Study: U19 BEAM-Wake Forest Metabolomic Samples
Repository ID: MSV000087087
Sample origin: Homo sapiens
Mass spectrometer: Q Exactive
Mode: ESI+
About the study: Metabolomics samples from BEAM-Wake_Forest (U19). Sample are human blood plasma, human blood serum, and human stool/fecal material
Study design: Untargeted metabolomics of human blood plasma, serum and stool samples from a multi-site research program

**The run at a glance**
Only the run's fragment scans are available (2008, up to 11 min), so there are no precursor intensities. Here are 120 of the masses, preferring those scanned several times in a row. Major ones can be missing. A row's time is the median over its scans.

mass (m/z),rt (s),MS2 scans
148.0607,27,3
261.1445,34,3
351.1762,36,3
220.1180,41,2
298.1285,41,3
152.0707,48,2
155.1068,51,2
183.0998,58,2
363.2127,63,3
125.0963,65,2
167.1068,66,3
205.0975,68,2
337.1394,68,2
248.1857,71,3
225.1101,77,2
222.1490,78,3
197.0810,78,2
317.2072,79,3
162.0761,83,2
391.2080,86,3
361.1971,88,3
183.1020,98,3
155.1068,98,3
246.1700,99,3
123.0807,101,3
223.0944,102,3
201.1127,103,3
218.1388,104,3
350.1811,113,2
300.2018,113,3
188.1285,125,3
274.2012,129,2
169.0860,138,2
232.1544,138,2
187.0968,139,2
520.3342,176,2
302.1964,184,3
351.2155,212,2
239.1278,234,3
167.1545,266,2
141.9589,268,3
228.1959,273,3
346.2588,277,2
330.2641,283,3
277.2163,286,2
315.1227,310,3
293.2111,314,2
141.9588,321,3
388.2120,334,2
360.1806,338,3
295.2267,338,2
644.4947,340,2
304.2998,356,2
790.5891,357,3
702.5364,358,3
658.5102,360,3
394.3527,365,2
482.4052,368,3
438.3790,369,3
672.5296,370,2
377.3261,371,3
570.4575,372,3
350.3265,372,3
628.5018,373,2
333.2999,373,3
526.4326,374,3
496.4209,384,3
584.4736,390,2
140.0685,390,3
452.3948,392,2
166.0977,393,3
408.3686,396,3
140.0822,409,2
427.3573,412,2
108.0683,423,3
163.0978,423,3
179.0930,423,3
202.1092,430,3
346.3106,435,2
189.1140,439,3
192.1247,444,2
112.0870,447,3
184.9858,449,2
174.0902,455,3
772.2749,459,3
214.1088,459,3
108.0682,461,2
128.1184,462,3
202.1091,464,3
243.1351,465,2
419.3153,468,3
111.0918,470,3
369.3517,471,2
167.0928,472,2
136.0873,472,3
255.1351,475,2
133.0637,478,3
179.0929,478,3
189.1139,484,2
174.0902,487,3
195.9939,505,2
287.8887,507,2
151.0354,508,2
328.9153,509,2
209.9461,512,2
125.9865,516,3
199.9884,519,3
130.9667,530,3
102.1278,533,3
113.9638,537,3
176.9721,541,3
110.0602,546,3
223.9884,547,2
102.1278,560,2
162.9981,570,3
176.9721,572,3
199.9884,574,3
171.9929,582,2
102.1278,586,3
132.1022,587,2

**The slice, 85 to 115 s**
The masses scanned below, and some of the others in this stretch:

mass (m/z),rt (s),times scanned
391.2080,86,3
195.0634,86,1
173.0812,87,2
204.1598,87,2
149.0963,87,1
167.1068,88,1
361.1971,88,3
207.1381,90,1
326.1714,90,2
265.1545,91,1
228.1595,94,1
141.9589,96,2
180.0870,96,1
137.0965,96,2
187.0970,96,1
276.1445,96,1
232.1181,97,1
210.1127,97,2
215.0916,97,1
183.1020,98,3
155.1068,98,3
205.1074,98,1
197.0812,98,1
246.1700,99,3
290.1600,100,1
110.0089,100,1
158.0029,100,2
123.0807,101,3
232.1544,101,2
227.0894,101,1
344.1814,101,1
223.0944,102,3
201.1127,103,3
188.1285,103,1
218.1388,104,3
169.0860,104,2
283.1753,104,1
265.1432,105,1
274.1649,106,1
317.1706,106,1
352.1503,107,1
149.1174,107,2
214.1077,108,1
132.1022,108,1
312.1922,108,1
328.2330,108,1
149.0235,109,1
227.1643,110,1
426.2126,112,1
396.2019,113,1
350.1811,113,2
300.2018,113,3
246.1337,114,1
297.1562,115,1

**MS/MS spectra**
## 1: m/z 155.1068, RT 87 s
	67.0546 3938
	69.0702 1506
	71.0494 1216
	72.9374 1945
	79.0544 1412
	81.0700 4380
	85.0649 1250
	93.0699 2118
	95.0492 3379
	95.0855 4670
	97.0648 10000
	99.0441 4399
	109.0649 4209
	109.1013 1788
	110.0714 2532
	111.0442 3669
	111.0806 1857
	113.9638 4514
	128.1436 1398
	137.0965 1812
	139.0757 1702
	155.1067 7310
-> Ion C9H15O2+, likely [M+H]+ of C9H14O2; structure open. Estimated probability 0.97.
Fragment ions:
  67.0546 C5H7+ loss of C4H8O2
  69.0702 C5H9+ loss of C4H6O2
  71.0494 C4H7O+ loss of C5H8O
  79.0544 C6H7+ loss of C3H8O2
  81.0700 C6H9+ loss of C3H6O2
  85.0649 C5H9O+ loss of C4H6O
  93.0699 C7H9+ loss of C2H6O2
  95.0492 C6H7O+ loss of C3H8O
  95.0855 C7H11+ loss of C2H4O2
  97.0648 C6H9O+ loss of C3H6O
  99.0441 C5H7O2+ loss of C4H8
  109.0649 C7H9O+ loss of C2H6O
  109.1013 C8H13+ loss of CH2O2
  111.0442 C6H7O2+ loss of C3H8
  111.0806 C7H11O+ loss of C2H4O
  137.0965 C9H13O+ loss of H2O
  139.0757 C8H11O2+ loss of CH4
  155.1067 C9H15O2+ precursor

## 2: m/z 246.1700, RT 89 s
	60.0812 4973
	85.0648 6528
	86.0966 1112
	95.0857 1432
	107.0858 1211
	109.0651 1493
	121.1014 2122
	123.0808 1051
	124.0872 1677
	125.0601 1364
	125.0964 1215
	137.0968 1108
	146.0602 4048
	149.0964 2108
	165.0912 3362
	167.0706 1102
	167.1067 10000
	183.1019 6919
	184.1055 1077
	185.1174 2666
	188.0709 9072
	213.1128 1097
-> Composition C12H24NO4+; not identified further. Estimated probability 0.99.
Fragment ions:
  85.0648 C5H9O+
  95.0857 C7H11+
  107.0858 C8H11+
  109.0651 C7H9O+
  121.1014 C9H13+
  123.0808 C8H11O+
  125.0601 C7H9O2+
  125.0964 C8H13O+
  137.0968 C9H13O+
  149.0964 C10H13O+
  165.0912 C10H13O2+
  167.1067 C10H15O2+
  183.1019 C10H15O3+
  185.1174 C10H17O3+ loss of C2H7NO

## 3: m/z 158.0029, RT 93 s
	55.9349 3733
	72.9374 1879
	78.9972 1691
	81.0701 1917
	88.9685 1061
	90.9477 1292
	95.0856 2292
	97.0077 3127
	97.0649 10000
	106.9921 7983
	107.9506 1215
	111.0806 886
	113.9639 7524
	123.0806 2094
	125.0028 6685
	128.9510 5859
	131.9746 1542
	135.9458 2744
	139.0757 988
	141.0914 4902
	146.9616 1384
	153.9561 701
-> Likely iron adduct ion: FeC5H10O2+. Estimated probability 0.97.

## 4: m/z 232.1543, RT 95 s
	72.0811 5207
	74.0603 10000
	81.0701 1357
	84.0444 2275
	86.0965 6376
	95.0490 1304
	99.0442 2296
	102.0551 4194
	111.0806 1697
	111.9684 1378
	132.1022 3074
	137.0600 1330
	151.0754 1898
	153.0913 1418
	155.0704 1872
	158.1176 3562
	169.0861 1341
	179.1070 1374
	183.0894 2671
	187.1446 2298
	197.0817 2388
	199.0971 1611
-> Composition C11H22NO4+; not identified further. Estimated probability 0.98.
Fragment ions:
  72.0811 C4H10N+
  74.0603 C3H8NO+
  81.0701 C6H9+
  84.0444 C4H6NO+
  86.0965 C5H12N+
  95.0490 C6H7O+
  99.0442 C5H7O2+
  102.0551 C4H8NO2+
  111.0806 C7H11O+
  132.1022 C6H14NO2+
  137.0600 C8H9O2+
  151.0754 C9H11O2+
  153.0913 C9H13O2+
  155.0704 C8H11O3+
  158.1176 C8H16NO2+ loss of C3H6O2
  169.0861 C9H13O3+
  179.1070 C11H15O2+ loss of 2 H2O + NH3

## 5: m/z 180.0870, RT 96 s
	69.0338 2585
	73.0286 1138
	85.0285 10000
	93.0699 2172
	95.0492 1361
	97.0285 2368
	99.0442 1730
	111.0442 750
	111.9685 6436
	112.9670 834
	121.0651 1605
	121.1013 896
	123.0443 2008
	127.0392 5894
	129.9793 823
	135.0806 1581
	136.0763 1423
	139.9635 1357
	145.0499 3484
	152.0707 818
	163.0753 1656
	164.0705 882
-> Ion C6H14NO5+, likely [M+NH4]+ of C6H10O5; structure open. Estimated probability 0.83.
Structure candidates for C6H10O5 [M+NH4]+, most likely first:
  0.13 1,6-anhydro-b-glucose, OC1C2COC(O2)C(O)C1O
  0.05 3,6-anhydro-galactose, OC1OC2COC(C1O)C2O
  0.04 3-Deoxyglucosone, O=CC(=O)CC(O)C(O)CO
  0.04 2,5-Anhydro-mannose, O=CC1OC(CO)C(O)C1O
  0.03 O=CC(O)C(O)C1OC1CO
  0.71 not listed
Fragment ions:
  69.0338 C4H5O+
  73.0286 C3H5O2+
  85.0285 C4H5O2+
  97.0285 C5H5O2+
  99.0442 C5H7O2+
  127.0392 C6H7O3+ loss of 2 H2O + NH3
  145.0499 C6H9O4+ loss of H2O + NH3

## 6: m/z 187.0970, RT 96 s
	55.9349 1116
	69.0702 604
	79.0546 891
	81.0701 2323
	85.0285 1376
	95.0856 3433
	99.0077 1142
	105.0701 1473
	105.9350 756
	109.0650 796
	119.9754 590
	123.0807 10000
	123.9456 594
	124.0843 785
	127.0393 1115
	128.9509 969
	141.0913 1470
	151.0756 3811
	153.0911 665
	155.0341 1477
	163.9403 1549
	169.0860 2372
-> Ion C9H15O4+, likely [M+H]+ of C9H14O4; structure open. Estimated probability 0.94.
Fragment ions:
  69.0702 C5H9+
  79.0546 C6H7+
  81.0701 C6H9+
  85.0285 C4H5O2+
  95.0856 C7H11+ loss of C2H4O4
  99.0077 C4H3O3+ loss of C5H12O
  105.0701 C8H9+
  109.0650 C7H9O+ loss of C2H6O3
  123.0807 C8H11O+ loss of CH2O2 + H2O
  127.0393 C6H7O3+ loss of C3H8O
  141.0913 C8H13O2+ loss of CH2O2
  151.0756 C9H11O2+ loss of 2 H2O
  169.0860 C9H13O3+ loss of H2O

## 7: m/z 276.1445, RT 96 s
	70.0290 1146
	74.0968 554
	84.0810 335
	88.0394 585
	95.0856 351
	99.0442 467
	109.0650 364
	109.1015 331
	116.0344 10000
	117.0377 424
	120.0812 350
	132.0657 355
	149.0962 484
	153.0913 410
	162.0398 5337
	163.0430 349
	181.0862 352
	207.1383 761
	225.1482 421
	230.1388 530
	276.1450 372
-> Best ion formula, uncertain: C12H22NO6+. Estimated probability 0.69.
Fragment ions:
  70.0290 C3H4NO+
  74.0968 C4H12N+
  88.0394 C3H6NO2+
  99.0442 C5H7O2+
  116.0344 C4H6NO3+
  149.0962 C10H13O+
  153.0913 C9H13O2+
  162.0398 C5H8NO5+
  230.1388 C11H20NO4+ loss of CH2O2
  276.1450 C12H22NO6+ precursor

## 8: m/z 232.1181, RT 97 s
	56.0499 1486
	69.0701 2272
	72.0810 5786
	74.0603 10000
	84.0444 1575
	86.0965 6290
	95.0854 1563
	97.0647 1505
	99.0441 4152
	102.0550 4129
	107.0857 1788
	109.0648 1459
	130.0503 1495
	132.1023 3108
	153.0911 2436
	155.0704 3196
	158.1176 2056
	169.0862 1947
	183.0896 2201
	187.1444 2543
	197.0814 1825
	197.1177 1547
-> Ion C10H18NO5+, likely [M+H]+ of C10H17NO5; structure open. Estimated probability 0.82. Likely class: Carboxylic acids and derivatives.
Fragment ions:
  56.0499 C3H6N+
  69.0701 C5H9+
  72.0810 C4H10N+
  74.0603 C3H8NO+
  84.0444 C4H6NO+
  86.0965 C5H12N+
  95.0854 C7H11+
  97.0647 C6H9O+
  99.0441 C5H7O2+
  102.0550 C4H8NO2+
  107.0857 C8H11+
  109.0648 C7H9O+
  130.0503 C5H8NO3+
  132.1023 C6H14NO2+
  153.0911 C9H13O2+ loss of CH5NO3
  155.0704 C8H11O3+ loss of C2H7NO2
  158.1176 C8H16NO2+ loss of C2H2O3
  169.0862 C9H13O3+ loss of CH5NO2
  183.0896 C9H13NO3+•
  197.0814 C10H13O4+ loss of H2O + NH3

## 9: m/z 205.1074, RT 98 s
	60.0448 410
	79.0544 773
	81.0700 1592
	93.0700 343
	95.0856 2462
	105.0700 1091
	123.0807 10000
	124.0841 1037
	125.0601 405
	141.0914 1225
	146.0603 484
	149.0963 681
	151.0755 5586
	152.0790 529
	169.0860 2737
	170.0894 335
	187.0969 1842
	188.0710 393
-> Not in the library, but it fragments like Hydroxysebacic acid (O=C(O)CCCCCCC(O)CC(=O)O) offset by -14.0157 = -CH2. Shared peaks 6, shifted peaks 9. Likely C9H16O5, observed as [M+H]+. The scaffold is a hypothesis.
Fragment ions:
  79.0544 C6H7+
  81.0700 C6H9+
  93.0700 C7H9+
  95.0856 C7H11+
  105.0700 C8H9+
  123.0807 C8H11O+
  141.0914 C8H13O2+ loss of CH2O2 + H2O
  151.0755 C9H11O2+ loss of 3 H2O
  169.0860 C9H13O3+ loss of 2 H2O
  187.0969 C9H15O4+ loss of H2O

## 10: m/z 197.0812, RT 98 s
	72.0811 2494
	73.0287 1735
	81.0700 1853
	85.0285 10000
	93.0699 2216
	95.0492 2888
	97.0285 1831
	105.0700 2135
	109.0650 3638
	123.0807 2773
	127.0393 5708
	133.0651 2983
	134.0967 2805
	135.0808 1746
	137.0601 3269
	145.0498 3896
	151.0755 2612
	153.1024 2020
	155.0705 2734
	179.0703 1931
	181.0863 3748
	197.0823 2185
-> Formula only (level 4): ion C10H13O4+; adduct uncertain.
Fragment ions:
  73.0287 C3H5O2+
  81.0700 C6H9+
  85.0285 C4H5O2+
  93.0699 C7H9+
  95.0492 C6H7O+
  97.0285 C5H5O2+
  105.0700 C8H9+ loss of C2H4O4
  109.0650 C7H9O+ loss of C3H4O3
  123.0807 C8H11O+ loss of C2H2O3
  127.0393 C6H7O3+ loss of C4H6O
  133.0651 C9H9O+ loss of CH2O2 + H2O
  135.0808 C9H11O+ loss of CH2O3
  137.0601 C8H9O2+ loss of C2H4O2
  145.0498 C6H9O4+ loss of C4H4
  151.0755 C9H11O2+ loss of CH2O2
  155.0705 C8H11O3+ loss of C2H2O
  179.0703 C10H11O3+ loss of H2O
  197.0823 C10H13O4+ precursor

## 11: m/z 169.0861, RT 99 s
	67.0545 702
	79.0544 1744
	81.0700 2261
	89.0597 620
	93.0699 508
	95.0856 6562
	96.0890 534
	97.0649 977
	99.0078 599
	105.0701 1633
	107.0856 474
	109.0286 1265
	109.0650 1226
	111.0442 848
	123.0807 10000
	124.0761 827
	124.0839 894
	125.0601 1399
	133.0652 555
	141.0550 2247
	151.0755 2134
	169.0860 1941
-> Composition C9H13O3+; not identified further. Estimated probability 1.00.
Fragment ions:
  67.0545 C5H7+
  79.0544 C6H7+ loss of C3H6O3
  81.0700 C6H9+ loss of C3H4O3
  89.0597 C4H9O2+ loss of C5H4O
  93.0699 C7H9+ loss of C2H4O3
  95.0856 C7H11+ loss of C2H2O3
  97.0649 C6H9O+ loss of C3H4O2
  99.0078 C4H3O3+ loss of C5H10
  105.0701 C8H9+ loss of CH2O2 + H2O
  107.0856 C8H11+ loss of CH2O3
  109.0286 C6H5O2+ loss of C3H8O
  109.0650 C7H9O+ loss of C2H4O2
  111.0442 C6H7O2+ loss of C3H6O
  123.0807 C8H11O+ loss of CH2O2
  125.0601 C7H9O2+ loss of C2H4O
  133.0652 C9H9O+ loss of 2 H2O
  141.0550 C7H9O3+ loss of C2H4
  151.0755 C9H11O2+ loss of H2O
  169.0860 C9H13O3+ precursor

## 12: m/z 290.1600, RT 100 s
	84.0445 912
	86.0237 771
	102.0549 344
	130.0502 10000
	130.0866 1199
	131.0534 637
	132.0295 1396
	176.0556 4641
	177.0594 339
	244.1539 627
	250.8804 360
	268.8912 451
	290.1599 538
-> Best ion formula, uncertain: C13H24NO6+. Estimated probability 0.56.
Fragment ions:
  84.0445 C4H6NO+
  86.0237 C3H4NO2+
  130.0502 C5H8NO3+
  130.0866 C6H12NO2+
  132.0295 C4H6NO4+
  176.0556 C6H10NO5+
  244.1539 C12H22NO4+ loss of CH2O2
  290.1599 C13H24NO6+ precursor

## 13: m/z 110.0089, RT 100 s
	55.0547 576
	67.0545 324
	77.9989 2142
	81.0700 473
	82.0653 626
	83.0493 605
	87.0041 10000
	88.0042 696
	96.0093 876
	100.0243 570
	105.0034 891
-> Likely magnesium adduct ion: MgC3H4NO2+. Estimated probability 0.94.

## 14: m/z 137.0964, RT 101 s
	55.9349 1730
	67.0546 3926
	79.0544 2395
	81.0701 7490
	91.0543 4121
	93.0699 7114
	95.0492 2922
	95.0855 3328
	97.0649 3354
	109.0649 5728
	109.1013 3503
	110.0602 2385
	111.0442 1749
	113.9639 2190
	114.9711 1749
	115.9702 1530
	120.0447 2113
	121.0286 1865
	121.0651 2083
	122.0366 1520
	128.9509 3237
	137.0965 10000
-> This mass peaks at the same time as that of scan 1, and together they fit one molecule, C9H14O2, as [M+H]+ there and [M+H-H2O]+ here. The ion is then C9H13O+.
Fragment ions:
  67.0546 C5H7+ loss of C4H6O
  79.0544 C6H7+ loss of C3H6O
  81.0701 C6H9+ loss of C3H4O
  91.0543 C7H7+ loss of C2H6O
  93.0699 C7H9+ loss of C2H4O
  95.0492 C6H7O+ loss of C3H6
  95.0855 C7H11+ loss of C2H2O
  97.0649 C6H9O+ loss of C3H4
  109.0649 C7H9O+ loss of C2H4
  109.1013 C8H13+ loss of CO
  121.0651 C8H9O+ loss of CH4
  137.0965 C9H13O+ precursor

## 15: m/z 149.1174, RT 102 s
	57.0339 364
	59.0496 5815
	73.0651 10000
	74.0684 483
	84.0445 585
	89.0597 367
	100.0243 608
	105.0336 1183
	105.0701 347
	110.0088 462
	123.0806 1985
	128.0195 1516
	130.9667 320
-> Ion C7H17O3+, likely [M+H]+ of C7H16O3; structure open. Estimated probability 0.98. Likely class: Organooxygen compounds.
Fragment ions:
  59.0496 C3H7O+ loss of C4H10O2
  73.0651 C4H9O+ loss of C3H8O2

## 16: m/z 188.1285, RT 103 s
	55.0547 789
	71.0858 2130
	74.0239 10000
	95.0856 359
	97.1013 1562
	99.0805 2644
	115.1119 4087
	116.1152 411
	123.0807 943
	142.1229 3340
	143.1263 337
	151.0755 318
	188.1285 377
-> Likely 2-amino-4-oxononanoic acid, CCCCCC(=O)CC(N)C(=O)O (C9H17NO3, [M+H]+). Estimated probability 0.70. Likely class: Carboxylic acids and derivatives.
Structure candidates for C9H17NO3 [M+H]+, most likely first:
  0.70 2-amino-4-oxononanoic acid, CCCCCC(=O)CC(N)C(=O)O
  0.30 not listed
Fragment ions:
  55.0547 C4H7+
  71.0858 C5H11+ (piece *CCCCC)
  74.0239 C2H4NO2+
  97.1013 C7H13+ loss of C2H5NO3
  99.0805 C6H11O+ (piece *C(=O)CCCCC)
  115.1119 C7H15O+ (piece *CC(=O)CCCCC)
  123.0807 C8H11O+
  142.1229 C8H16NO+ loss of CH2O2
  188.1285 C9H18NO3+ precursor

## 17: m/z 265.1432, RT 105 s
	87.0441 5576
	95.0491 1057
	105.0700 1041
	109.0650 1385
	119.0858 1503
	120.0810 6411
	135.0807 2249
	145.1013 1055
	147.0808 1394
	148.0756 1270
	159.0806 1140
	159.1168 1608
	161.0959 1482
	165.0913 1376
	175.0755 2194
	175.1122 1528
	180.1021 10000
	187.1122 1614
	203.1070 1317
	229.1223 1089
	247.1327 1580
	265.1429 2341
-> Neutral losses: H2O to 247.1327, 2 H2O to 229.1223, C6H10O4 to 119.0858. Low-mass fragments fit 165.0913 C10H13O2+, 159.1168 C12H15+, 145.1013 C11H13+, 135.0807 C9H11O+, 120.0810 C8H10N+, 119.0858 C9H11+, 109.0650 C7H9O+, 105.0700 C8H9+, 95.0491 C6H7O+, 87.0441 C4H7O2+. Often a marker: 120.0810 (phenylalanine immonium); isomers are possible. Formula: undetermined. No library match.

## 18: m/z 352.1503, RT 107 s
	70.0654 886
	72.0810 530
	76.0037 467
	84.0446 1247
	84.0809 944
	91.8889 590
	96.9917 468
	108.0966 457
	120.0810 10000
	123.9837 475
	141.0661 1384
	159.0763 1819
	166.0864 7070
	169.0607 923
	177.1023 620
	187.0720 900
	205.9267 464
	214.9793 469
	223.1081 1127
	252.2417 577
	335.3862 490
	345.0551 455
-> [M+H]+ of C16H21N3O6; a weak lead is Ala-Asp-Phe, CC(N)C(=O)NC(CC(=O)O)C(=O)NC(Cc1ccccc1)C(=O)O or something close to it. Estimated probability 0.62.
Fragment ions:
  70.0654 C4H8N+
  72.0810 C4H10N+
  76.0037 CH2NO3+
  84.0446 C4H6NO+
  84.0809 C5H10N+
  96.9917 C4HO3+
  120.0810 C8H10N+
  141.0661 C6H9N2O2+
  159.0763 C6H11N2O3+
  166.0864 C9H12NO2+
  169.0607 C7H9N2O3+
  177.1023 C10H13N2O+
  187.0720 C7H11N2O4+
  223.1081 C11H15N2O3+

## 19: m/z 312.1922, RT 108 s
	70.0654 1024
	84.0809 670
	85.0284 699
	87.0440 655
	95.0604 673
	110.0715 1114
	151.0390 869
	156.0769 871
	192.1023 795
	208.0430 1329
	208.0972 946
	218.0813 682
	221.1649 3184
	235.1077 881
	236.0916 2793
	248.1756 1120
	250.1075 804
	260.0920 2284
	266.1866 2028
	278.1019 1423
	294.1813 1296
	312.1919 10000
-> Ion C15H26N3O4+, likely [M+H]+ of C15H25N3O4; structure open. Estimated probability 0.86.
Fragment ions:
  70.0654 C4H8N+
  84.0809 C5H10N+
  85.0284 C4H5O2+
  87.0440 C4H7O2+
  95.0604 C5H7N2+
  110.0715 C5H8N3+
  151.0390 C8H7O3+
  156.0769 C6H10N3O2+
  192.1023 C11H14NO2+
  208.0972 C11H14NO3+
  221.1649 C13H21N2O+ loss of C2H5NO3
  235.1077 C12H15N2O3+
  248.1756 C14H22N3O+ loss of CH2O2 + H2O
  266.1866 C14H24N3O2+ loss of CH2O2
  294.1813 C15H24N3O3+ loss of H2O
  312.1919 C15H26N3O4+ precursor

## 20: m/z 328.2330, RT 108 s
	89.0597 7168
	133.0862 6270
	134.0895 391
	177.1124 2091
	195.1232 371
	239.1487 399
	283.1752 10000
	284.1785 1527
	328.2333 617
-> Tentatively CCOCCOCCOCCOCCOCCOCCO (C14H30O7, [M+NH4]+). Estimated probability 0.62. Likely class: Organooxygen compounds.
Structure candidates for C14H30O7 [M+NH4]+, most likely first:
  0.62 CCOCCOCCOCCOCCOCCOCCO
  0.38 not listed
Fragment ions:
  89.0597 C4H9O2+
  133.0862 C6H13O3+
  177.1124 C8H17O4+
  283.1752 C12H27O7+ loss of C2H7N
  328.2333 C14H34NO7+ precursor

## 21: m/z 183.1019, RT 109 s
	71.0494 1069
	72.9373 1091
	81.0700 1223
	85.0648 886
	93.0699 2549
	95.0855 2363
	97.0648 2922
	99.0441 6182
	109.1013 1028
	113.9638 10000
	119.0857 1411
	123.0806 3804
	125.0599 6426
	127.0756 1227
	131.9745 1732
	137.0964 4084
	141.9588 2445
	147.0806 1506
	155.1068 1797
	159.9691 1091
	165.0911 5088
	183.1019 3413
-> Ion C10H15O3+, likely [M+H]+ of C10H14O3; structure open. Estimated probability 0.85.
Fragment ions:
  71.0494 C4H7O+
  81.0700 C6H9+
  85.0648 C5H9O+ loss of C5H6O2
  93.0699 C7H9+ loss of C3H6O3
  95.0855 C7H11+ loss of C3H4O3
  97.0648 C6H9O+ loss of C4H6O2
  99.0441 C5H7O2+ loss of C5H8O
  109.1013 C8H13+ loss of C2H2O3
  119.0857 C9H11+ loss of CH2O2 + H2O
  123.0806 C8H11O+ loss of C2H4O2
  125.0599 C7H9O2+ loss of C3H6O
  127.0756 C7H11O2+ loss of C3H4O
  137.0964 C9H13O+ loss of CH2O2
  147.0806 C10H11O+ loss of 2 H2O
  155.1068 C9H15O2+ loss of CO
  165.0911 C10H13O2+ loss of H2O
  183.1019 C10H15O3+ precursor

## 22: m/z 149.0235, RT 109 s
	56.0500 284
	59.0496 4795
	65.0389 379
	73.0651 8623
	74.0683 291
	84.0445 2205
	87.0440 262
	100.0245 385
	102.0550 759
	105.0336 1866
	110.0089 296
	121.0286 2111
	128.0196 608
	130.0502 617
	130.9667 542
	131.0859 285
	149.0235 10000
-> Composition C8H5O3+; not identified further. This scan alone may not settle the call.

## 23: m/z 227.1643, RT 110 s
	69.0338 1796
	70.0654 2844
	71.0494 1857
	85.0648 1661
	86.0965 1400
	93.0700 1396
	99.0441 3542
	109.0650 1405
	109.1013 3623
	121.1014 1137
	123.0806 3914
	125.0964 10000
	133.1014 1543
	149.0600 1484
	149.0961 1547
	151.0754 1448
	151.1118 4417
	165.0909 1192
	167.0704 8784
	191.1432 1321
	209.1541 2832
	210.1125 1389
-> Neutral losses: H2O to 209.1541, 2 H2O to 191.1432. Low-mass fragments fit 151.1118 C10H15O+, 125.0964 C8H13O+, 123.0806 C8H11O+, 121.1014 C9H13+, 109.1013 C8H13+, 109.0650 C7H9O+, 99.0441 C5H7O2+, 93.0700 C7H9+, 85.0648 C5H9O+, 71.0494 C4H7O+, 69.0338 C4H5O+. Formula: undetermined. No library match.

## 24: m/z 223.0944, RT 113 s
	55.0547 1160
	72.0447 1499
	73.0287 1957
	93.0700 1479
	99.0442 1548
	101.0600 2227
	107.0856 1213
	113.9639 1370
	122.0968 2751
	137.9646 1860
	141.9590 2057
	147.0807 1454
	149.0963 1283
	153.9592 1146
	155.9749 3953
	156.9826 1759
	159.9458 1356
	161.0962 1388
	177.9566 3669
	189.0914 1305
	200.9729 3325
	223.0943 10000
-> Best ion formula, uncertain: C10H16NaO4+. This scan alone may not settle the call.

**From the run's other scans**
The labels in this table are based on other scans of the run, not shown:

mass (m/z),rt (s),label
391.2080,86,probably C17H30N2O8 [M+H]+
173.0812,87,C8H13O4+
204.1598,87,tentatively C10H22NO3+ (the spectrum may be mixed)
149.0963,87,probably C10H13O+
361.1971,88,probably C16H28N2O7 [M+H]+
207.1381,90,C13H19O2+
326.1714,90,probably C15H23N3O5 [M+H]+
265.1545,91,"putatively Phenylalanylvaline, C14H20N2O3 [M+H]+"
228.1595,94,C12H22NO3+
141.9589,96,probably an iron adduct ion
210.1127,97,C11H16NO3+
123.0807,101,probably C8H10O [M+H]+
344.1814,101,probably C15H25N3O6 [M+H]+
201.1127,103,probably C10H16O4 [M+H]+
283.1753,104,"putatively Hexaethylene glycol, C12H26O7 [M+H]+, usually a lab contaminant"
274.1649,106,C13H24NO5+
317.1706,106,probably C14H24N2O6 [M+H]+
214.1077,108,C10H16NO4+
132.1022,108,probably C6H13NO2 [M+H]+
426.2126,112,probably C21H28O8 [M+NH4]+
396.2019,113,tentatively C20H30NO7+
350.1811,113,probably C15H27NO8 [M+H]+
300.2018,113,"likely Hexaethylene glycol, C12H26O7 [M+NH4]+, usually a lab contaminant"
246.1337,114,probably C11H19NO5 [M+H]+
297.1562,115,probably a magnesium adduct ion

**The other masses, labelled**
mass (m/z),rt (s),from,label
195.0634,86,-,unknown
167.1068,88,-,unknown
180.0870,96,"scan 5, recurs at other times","probably C6H10O5 [M+NH4]+ (perhaps background, or a peak's tail)"
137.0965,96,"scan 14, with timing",probably [M+H-H2O]+ of the molecule that gives 155.1068 (C9H14O2)
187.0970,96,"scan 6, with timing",probably [M+H-H2O]+ of the molecule that gives 205.1074 (C9H16O5)
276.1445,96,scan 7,tentatively C12H22NO6+
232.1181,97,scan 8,probably C10H17NO5 [M+H]+
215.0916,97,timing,probably [M+H-NH3]+ of the molecule that gives 232.1181 (C10H17NO5)
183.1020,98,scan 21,probably C10H14O3 [M+H]+
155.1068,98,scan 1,probably C9H14O2 [M+H]+
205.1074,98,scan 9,probably C9H16O5 [M+H]+
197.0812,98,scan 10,C10H13O4+
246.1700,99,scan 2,C12H24NO4+
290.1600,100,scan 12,tentatively C13H24NO6+
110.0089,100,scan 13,probably a magnesium adduct ion
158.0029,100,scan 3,probably an iron adduct ion
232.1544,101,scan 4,C11H22NO4+
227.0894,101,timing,probably [M+Na]+ of the molecule that gives 205.1074 (C9H16O5)
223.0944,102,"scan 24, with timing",probably [M+Na]+ of the molecule that gives 201.1127 (C10H16O4)
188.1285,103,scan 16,"likely 2-amino-4-oxononanoic acid, C9H17NO3 [M+H]+"
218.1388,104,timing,probably [M+NH4]+ of the molecule that gives 201.1127 (C10H16O4)
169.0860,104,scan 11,C9H13O3+
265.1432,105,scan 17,unknown
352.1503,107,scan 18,"tentatively Ala-Asp-Phe or an isomer, C16H21N3O6 [M+H]+"
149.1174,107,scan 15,probably C7H16O3 [M+H]+
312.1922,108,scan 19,probably C15H25N3O4 [M+H]+
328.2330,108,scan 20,"tentatively CCOCCOCCOCCOCCOCCOCCO, C14H30O7 [M+NH4]+, usually a lab contaminant"
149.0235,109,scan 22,probably C8H5O3+
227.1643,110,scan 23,unknown

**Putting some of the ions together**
- At 97 s, 2 masses probably come from one molecule, C10H17NO5: 232.1181 [M+H]+ and 215.0916 [M+H-NH3]+.
- At 98 s, 2 masses probably come from one molecule, C9H14O2: 155.1068 [M+H]+ and 137.0965 [M+H-H2O]+.
- At 98 s, 3 masses probably come from one molecule, C9H16O5: 205.1074 [M+H]+, 227.0894 [M+Na]+ and 187.0970 [M+H-H2O]+.
- At 103 s, 3 masses probably come from one molecule, C10H16O4: 201.1127 [M+H]+, 223.0944 [M+Na]+ and 218.1388 [M+NH4]+.